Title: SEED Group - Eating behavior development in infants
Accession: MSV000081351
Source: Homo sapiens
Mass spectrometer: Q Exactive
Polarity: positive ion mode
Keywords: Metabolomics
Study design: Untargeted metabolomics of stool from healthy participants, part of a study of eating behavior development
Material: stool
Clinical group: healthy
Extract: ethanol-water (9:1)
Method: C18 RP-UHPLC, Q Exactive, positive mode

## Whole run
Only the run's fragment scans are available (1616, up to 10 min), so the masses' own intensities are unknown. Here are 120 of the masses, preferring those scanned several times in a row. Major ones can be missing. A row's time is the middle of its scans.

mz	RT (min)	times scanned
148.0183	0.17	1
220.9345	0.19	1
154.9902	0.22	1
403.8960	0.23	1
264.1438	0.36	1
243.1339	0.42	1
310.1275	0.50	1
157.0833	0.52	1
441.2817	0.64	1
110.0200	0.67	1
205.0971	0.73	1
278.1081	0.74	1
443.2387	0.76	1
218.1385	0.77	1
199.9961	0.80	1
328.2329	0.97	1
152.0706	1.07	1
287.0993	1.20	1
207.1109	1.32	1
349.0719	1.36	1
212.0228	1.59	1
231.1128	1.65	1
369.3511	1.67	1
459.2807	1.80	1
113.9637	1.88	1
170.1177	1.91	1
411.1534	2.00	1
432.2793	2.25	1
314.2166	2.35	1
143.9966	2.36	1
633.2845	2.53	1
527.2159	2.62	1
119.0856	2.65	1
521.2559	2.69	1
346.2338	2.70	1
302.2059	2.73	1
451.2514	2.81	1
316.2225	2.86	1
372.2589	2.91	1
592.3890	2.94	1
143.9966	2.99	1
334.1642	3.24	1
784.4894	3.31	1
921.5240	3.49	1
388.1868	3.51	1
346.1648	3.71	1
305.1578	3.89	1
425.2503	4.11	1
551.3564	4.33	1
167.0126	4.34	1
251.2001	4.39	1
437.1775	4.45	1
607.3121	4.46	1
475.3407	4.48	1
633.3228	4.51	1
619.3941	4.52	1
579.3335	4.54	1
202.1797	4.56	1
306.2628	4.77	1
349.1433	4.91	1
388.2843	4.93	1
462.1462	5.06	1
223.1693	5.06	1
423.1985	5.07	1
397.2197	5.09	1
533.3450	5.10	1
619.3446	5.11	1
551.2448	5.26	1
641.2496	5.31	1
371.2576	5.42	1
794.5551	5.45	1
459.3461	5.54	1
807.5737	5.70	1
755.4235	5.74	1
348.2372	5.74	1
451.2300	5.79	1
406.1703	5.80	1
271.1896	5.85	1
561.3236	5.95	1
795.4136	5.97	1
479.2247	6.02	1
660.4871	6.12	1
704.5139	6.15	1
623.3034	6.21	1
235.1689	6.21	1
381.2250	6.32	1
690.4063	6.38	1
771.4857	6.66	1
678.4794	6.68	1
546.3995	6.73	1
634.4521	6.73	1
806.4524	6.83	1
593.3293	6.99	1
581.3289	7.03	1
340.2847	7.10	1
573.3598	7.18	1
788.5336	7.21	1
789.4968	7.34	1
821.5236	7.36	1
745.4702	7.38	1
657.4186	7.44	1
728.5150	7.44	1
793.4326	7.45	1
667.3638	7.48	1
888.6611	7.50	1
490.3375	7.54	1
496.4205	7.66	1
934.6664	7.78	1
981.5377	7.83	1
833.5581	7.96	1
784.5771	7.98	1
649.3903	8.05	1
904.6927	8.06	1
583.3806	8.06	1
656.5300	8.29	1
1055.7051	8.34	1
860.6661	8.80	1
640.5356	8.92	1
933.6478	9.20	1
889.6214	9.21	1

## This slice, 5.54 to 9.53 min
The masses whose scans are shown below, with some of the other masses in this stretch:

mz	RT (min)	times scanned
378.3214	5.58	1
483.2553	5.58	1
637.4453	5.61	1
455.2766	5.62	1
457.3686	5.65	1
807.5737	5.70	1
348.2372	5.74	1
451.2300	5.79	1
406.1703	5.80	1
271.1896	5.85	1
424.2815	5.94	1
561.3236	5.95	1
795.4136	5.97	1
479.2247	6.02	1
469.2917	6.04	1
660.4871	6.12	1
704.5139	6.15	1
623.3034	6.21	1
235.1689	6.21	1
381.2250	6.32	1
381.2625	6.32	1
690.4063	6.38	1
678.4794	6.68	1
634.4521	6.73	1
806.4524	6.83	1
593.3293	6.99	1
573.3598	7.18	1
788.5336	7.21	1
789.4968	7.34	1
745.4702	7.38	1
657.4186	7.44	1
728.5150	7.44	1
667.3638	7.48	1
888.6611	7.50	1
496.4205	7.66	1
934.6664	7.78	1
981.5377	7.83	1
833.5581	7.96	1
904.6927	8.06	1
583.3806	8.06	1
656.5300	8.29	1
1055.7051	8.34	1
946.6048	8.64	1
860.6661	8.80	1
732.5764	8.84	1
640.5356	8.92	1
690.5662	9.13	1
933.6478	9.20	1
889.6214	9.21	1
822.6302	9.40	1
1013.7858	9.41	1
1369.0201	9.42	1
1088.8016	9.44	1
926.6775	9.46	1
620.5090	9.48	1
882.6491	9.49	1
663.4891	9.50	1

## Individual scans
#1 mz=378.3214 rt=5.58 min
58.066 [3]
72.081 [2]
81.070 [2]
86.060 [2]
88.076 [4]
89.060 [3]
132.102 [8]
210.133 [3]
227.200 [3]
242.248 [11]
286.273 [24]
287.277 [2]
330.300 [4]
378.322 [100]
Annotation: Likely formula C20H44NO5 ([M]+, ion C20H44NO5+). Estimated probability 0.78.
Candidates for C20H44NO5 [M]+, with the chance of each: CCCCCCCCCCCC[N+](CCO)(CC(O)CO)CC(O)CO (in silico), p=0.16; other, p=0.84
Assigned peaks: 378.322: C20H44NO5+ (precursor); 330.300: C19H40NO3+ (loss of CH4O2); 286.273: C17H36NO2+ (loss of C3H8O3); 242.248: C15H32NO+; 210.133: C8H20NO5+; 132.102: C6H14NO2+; 88.076: C4H10NO+; 86.060: C4H8NO+; 81.070: C6H9+; 72.081: C4H10N+; 58.066: C3H8N+

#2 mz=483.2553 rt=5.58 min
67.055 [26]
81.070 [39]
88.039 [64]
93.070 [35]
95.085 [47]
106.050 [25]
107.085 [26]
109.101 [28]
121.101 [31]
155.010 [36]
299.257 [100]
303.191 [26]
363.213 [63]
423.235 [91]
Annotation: Neutral losses: C2H4O2 to 423.235, C6H12O6 to 303.191. By mass alone: 109.101 C8H13+, 107.085 C8H11+, 106.050 C3H8NO3+, 95.085 C7H11+, 93.070 C7H9+, 88.039 C3H6NO2+, 81.070 C6H9+, 67.055 C5H7+. Candidate ion formulas, none certain: C20H39N2O11+ 0.26.

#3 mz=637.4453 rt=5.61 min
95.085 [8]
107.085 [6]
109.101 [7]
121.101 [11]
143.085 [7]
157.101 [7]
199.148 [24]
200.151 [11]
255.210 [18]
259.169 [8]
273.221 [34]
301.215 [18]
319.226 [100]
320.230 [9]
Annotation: Composition C40H61O6+; not identified further. Estimated probability 1.00.
Assigned peaks: 319.226: C20H31O3+; 301.215: C20H29O2+; 273.221: C19H29O+; 259.169: C17H23O2+; 255.210: C19H27+; 199.148: C15H19+; 157.101: C12H13+; 143.085: C11H11+; 109.101: C8H13+; 107.085: C8H11+; 95.085: C7H11+

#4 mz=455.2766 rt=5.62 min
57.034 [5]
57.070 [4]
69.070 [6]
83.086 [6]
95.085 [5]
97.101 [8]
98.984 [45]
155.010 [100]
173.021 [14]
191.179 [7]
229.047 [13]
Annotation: Composition C21H44O8P+; not identified further. Estimated probability 0.98.
Assigned peaks: 229.047: C6H14O7P+; 191.179: C14H23+; 173.021: C3H10O6P+; 155.010: C3H8O5P+; 98.984: H4O4P+; 97.101: C7H13+; 95.085: C7H11+; 83.086: C6H11+; 69.070: C5H9+; 57.070: C4H9+; 57.034: C3H5O+

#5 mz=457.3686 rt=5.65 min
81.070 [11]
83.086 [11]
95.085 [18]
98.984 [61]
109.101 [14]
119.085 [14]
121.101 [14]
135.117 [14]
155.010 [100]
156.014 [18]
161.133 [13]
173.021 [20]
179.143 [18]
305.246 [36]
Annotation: Best ion formula, uncertain: C30H49O3+. Some main peaks are unassigned, so the spectrum may be mixed.

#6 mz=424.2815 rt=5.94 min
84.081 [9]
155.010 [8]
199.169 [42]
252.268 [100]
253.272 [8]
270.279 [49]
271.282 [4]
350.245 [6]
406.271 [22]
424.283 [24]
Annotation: Tentatively the lipid LPE O-15:1 (C20H42NO6P, [M+H]+). Estimated probability 0.66.
Assigned peaks: 424.283: C20H43NO6P+ (precursor); 406.271: C20H41NO5P+ (loss of H2O); 350.245: C17H37NO4P+ (loss of C3H6O2); 270.279: C17H36NO+; 252.268: C17H34N+; 199.169: C12H23O2+; 155.010: C3H8O5P+; 84.081: C5H10N+

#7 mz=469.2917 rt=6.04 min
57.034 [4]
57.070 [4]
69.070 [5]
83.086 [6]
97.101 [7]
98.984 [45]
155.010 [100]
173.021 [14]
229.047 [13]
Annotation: Lipid LPG O-16:1 (C22H45O8P, [M+H]+); chains and positions are not fixed. Estimated probability 0.93.
Assigned peaks: 229.047: C6H14O7P+; 173.021: C3H10O6P+; 155.010: C3H8O5P+; 98.984: H4O4P+; 97.101: C7H13+; 83.086: C6H11+; 69.070: C5H9+; 57.070: C4H9+; 57.034: C3H5O+

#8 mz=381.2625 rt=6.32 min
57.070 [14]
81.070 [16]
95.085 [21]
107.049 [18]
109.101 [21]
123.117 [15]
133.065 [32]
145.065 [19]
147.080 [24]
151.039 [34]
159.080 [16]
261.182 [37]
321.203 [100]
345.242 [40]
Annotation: Likely formula C22H36O5 ([M+H]+, ion C22H37O5+). Estimated probability 0.96.
Candidates for C22H36O5 [M+H]+, with the chance of each: 2-(8,9-dihydroxypentadecyl)-6-hydroxybenzoic acid, CCCCCCC(O)C(O)CCCCCCCc1cccc(O)c1C(=O)O (in silico), p=0.12; other, p=0.88
Assigned peaks: 345.242: C22H33O3+ (loss of 2 H2O); 159.080: C11H11O+; 151.039: C8H7O3+; 147.080: C10H11O+; 145.065: C10H9O+; 133.065: C9H9O+; 123.117: C9H15+; 109.101: C8H13+; 107.049: C7H7O+; 95.085: C7H11+; 81.070: C6H9+; 57.070: C4H9+

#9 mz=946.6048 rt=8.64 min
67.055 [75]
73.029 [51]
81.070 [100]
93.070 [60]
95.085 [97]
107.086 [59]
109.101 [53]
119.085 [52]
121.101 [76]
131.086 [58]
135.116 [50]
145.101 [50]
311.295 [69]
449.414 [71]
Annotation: By mass alone: 145.101 C11H13+, 135.116 C10H15+, 131.086 C10H11+, 119.085 C9H11+, 109.101 C8H13+, 107.086 C8H11+, 95.085 C7H11+, 93.070 C7H9+, 81.070 C6H9+, 73.029 C3H5O2+, 67.055 C5H7+.

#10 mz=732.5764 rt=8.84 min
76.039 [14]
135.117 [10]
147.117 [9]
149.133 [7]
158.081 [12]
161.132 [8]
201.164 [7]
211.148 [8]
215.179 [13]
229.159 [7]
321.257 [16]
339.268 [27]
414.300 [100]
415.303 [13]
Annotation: Likely formula C44H77NO7 ([M+H]+, ion C44H78NO7+). Estimated probability 0.91.
Candidates for C44H77NO7 [M+H]+, with the chance of each: CCCCCCC(O)CCCCCCCCCCC(=O)OC1CCC2(C)C(CCC3C2CC(O)C2(C)C(C(C)CCC(=O)NCC(=O)O)CCC32)C1 (in silico), p=0.22; other, p=0.78
Assigned peaks: 414.300: C26H40NO3+; 339.268: C24H35O+; 321.257: C24H33+; 229.159: C16H21O+; 215.179: C16H23+; 211.148: C16H19+; 201.164: C15H21+; 161.132: C12H17+; 158.081: C7H12NO3+; 149.133: C11H17+; 147.117: C11H15+; 135.117: C10H15+; 76.039: C2H6NO2+

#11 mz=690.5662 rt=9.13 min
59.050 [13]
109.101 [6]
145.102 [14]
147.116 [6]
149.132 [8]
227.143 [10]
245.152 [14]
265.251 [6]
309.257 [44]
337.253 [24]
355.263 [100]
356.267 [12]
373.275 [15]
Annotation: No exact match. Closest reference: *OC1CCC2(C)C(CCC3C2CC(=O)C2(C)C(C(C)CCC(=O)O)CCC32)C1 with * = one 18:1 acyl chain ([M+NH4]+ 672.5562), shifted by +18.0106 (+H2O). That gives C42H76NO6+. The link is tentative.
Assigned peaks: 373.275: C24H37O3+; 355.263: C24H35O2+; 337.253: C24H33O+; 309.257: C23H33+; 245.152: C16H21O2+; 227.143: C16H19O+; 149.132: C11H17+; 147.116: C11H15+; 145.102: C11H13+; 109.101: C8H13+

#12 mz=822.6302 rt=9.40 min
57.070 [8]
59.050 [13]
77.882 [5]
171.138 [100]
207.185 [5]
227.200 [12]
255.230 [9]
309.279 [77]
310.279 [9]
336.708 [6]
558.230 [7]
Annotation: Best ion formula, uncertain: C44H88NO12+. Estimated probability 0.66.
Assigned peaks: 309.279: C20H37O2+; 255.230: C16H31O2+; 227.200: C14H27O2+; 171.138: C10H19O2+; 59.050: C3H7O+; 57.070: C4H9+

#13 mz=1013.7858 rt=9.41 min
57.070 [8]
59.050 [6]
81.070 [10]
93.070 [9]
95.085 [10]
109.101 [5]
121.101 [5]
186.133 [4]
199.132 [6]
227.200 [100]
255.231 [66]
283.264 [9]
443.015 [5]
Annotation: By mass alone: 109.101 C8H13+, 95.085 C7H11+, 93.070 C7H9+, 81.070 C6H9+, 59.050 C3H7O+, 57.070 C4H9+.

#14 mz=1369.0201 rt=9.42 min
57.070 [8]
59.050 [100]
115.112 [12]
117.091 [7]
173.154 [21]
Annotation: By mass alone: 117.091 C6H13O2+, 115.112 C7H15O+, 59.050 C3H7O+, 57.070 C4H9+.

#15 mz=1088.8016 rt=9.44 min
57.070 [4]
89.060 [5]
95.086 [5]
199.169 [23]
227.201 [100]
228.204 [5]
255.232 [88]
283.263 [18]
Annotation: Best ion formula, uncertain: C56H114NO18+. Estimated probability 0.58.
Candidates for C56H110O18 [M+NH4]+, with the chance of each: CCCCCCCCCCCCCC(=O)OCCOCCOCCOCCOCCOCCOCCOCCOCCOCCOCCOCCOCCOCCOCCOC(=O)CCCCCCCCCCC (in silico), p=0.18; other, p=0.82
Assigned peaks: 283.263: C18H35O2+; 255.232: C16H31O2+; 227.201: C14H27O2+; 199.169: C12H23O2+; 95.086: C7H11+; 89.060: C4H9O2+; 57.070: C4H9+

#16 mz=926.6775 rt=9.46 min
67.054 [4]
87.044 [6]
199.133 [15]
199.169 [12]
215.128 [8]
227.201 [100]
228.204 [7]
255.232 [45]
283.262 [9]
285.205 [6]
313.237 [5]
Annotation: Best ion formula, uncertain: C48H96NO15+. Estimated probability 0.51.
Assigned peaks: 313.237: C18H33O4+; 285.205: C16H29O4+; 283.262: C18H35O2+; 255.232: C16H31O2+; 227.201: C14H27O2+; 215.128: C11H19O4+; 199.169: C12H23O2+; 199.133: C11H19O3+; 87.044: C4H7O2+; 67.054: C5H7+

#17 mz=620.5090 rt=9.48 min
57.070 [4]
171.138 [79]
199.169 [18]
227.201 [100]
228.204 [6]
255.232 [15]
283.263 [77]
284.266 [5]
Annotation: [M+NH4]+ of C34H66O8; a weak lead is CCCCCCCCCCCCCCCC(=O)OCCOCCOCCOCCOCCOC(=O)CCCCCCC or something close to it. Estimated probability 0.52.
Assigned peaks: 283.263: C18H35O2+; 255.232: C16H31O2+; 227.201: C14H27O2+; 199.169: C12H23O2+; 171.138: C10H19O2+; 57.070: C4H9+

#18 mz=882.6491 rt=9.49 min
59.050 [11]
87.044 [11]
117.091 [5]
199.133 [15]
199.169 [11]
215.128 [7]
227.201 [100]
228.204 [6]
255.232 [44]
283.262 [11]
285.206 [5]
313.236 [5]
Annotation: By mass alone: 87.044 C4H7O2+, 59.050 C3H7O+.

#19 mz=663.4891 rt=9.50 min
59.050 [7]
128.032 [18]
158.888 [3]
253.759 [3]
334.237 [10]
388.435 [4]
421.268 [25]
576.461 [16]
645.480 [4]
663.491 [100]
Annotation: [M+Na]+ of C36H68N2O7; a weak lead is Topostin D (D640), CCCCCCCCCCCCCC(CC(=O)NCC(=O)NC(CO)C(=O)O)OC(=O)CCCCCCCCCCCC(C)C or something close to it. Estimated probability 0.52.
Assigned peaks: 663.491: C36H68N2NaO7+ (precursor); 645.480: C36H66N2NaO6+ (loss of H2O); 421.268: C21H38N2NaO5+; 334.237: C20H32NO3+; 128.032: C3H7NNaO3+; 59.050: C3H7O+

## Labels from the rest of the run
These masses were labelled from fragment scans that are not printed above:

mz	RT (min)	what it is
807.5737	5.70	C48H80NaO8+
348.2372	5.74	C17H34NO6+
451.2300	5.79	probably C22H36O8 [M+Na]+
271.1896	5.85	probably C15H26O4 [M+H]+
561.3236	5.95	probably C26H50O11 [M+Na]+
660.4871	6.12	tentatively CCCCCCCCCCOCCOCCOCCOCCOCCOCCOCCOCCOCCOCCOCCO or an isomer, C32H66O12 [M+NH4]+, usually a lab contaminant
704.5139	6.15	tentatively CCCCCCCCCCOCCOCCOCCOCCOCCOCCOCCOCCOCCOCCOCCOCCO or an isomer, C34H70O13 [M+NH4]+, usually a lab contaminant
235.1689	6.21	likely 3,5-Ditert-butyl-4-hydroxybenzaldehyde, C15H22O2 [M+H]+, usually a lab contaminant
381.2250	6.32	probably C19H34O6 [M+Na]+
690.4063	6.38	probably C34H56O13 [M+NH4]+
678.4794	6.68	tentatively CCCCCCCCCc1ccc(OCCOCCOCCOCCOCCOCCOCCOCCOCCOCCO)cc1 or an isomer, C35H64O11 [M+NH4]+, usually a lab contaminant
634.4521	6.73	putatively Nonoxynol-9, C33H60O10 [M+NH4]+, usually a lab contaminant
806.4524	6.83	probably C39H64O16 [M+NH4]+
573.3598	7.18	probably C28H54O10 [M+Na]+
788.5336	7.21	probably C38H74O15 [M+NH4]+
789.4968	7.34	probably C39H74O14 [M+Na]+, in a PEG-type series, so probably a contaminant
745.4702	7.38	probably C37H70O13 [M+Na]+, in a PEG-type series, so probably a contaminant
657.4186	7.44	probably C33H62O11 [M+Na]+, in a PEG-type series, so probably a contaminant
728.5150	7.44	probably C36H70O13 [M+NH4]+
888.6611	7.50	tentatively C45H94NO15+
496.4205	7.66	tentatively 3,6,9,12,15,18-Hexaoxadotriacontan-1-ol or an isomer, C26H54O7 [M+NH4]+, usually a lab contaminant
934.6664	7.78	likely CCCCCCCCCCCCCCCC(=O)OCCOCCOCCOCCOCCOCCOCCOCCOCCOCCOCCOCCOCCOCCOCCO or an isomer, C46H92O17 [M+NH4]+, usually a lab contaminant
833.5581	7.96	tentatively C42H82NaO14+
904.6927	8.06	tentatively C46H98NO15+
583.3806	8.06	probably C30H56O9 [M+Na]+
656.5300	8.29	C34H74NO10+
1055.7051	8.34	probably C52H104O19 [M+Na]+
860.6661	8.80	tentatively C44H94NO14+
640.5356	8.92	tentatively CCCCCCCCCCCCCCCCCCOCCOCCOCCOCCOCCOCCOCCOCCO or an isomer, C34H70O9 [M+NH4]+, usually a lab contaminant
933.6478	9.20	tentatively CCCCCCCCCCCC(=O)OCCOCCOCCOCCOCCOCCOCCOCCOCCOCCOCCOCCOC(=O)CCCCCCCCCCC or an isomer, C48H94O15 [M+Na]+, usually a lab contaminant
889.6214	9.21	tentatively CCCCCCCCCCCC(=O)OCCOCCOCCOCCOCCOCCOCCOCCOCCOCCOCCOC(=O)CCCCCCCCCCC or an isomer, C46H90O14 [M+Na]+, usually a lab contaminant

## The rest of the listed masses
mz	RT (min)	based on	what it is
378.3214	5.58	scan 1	probably C20H44NO5 [M]+
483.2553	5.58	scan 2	no label
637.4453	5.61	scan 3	C40H61O6+
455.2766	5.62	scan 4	C21H44O8P+
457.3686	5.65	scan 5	tentatively C30H49O3+ (the spectrum may be mixed)
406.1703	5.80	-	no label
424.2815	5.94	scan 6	tentatively LPE O-15:1, C20H42NO6P [M+H]+
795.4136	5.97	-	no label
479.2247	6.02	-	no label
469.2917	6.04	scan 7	LPG O-16:1, C22H45O8P [M+H]+
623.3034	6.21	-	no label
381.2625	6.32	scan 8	probably C22H36O5 [M+H]+
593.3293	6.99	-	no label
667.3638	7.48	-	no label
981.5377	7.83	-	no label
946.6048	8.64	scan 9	no label
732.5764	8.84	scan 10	probably C44H77NO7 [M+H]+
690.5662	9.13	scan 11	C42H76NO6+
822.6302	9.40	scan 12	tentatively C44H88NO12+
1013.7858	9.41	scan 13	no label
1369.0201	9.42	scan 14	no label
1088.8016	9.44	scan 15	tentatively C56H114NO18+
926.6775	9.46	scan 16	tentatively C48H96NO15+
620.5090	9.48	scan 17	tentatively CCCCCCCCCCCCCCCC(=O)OCCOCCOCCOCCOCCOC(=O)CCCCCCC or an isomer, C34H66O8 [M+NH4]+, usually a lab contaminant
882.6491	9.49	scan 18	no label
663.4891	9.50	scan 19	tentatively Topostin D (D640) or an isomer, C36H68N2O7 [M+Na]+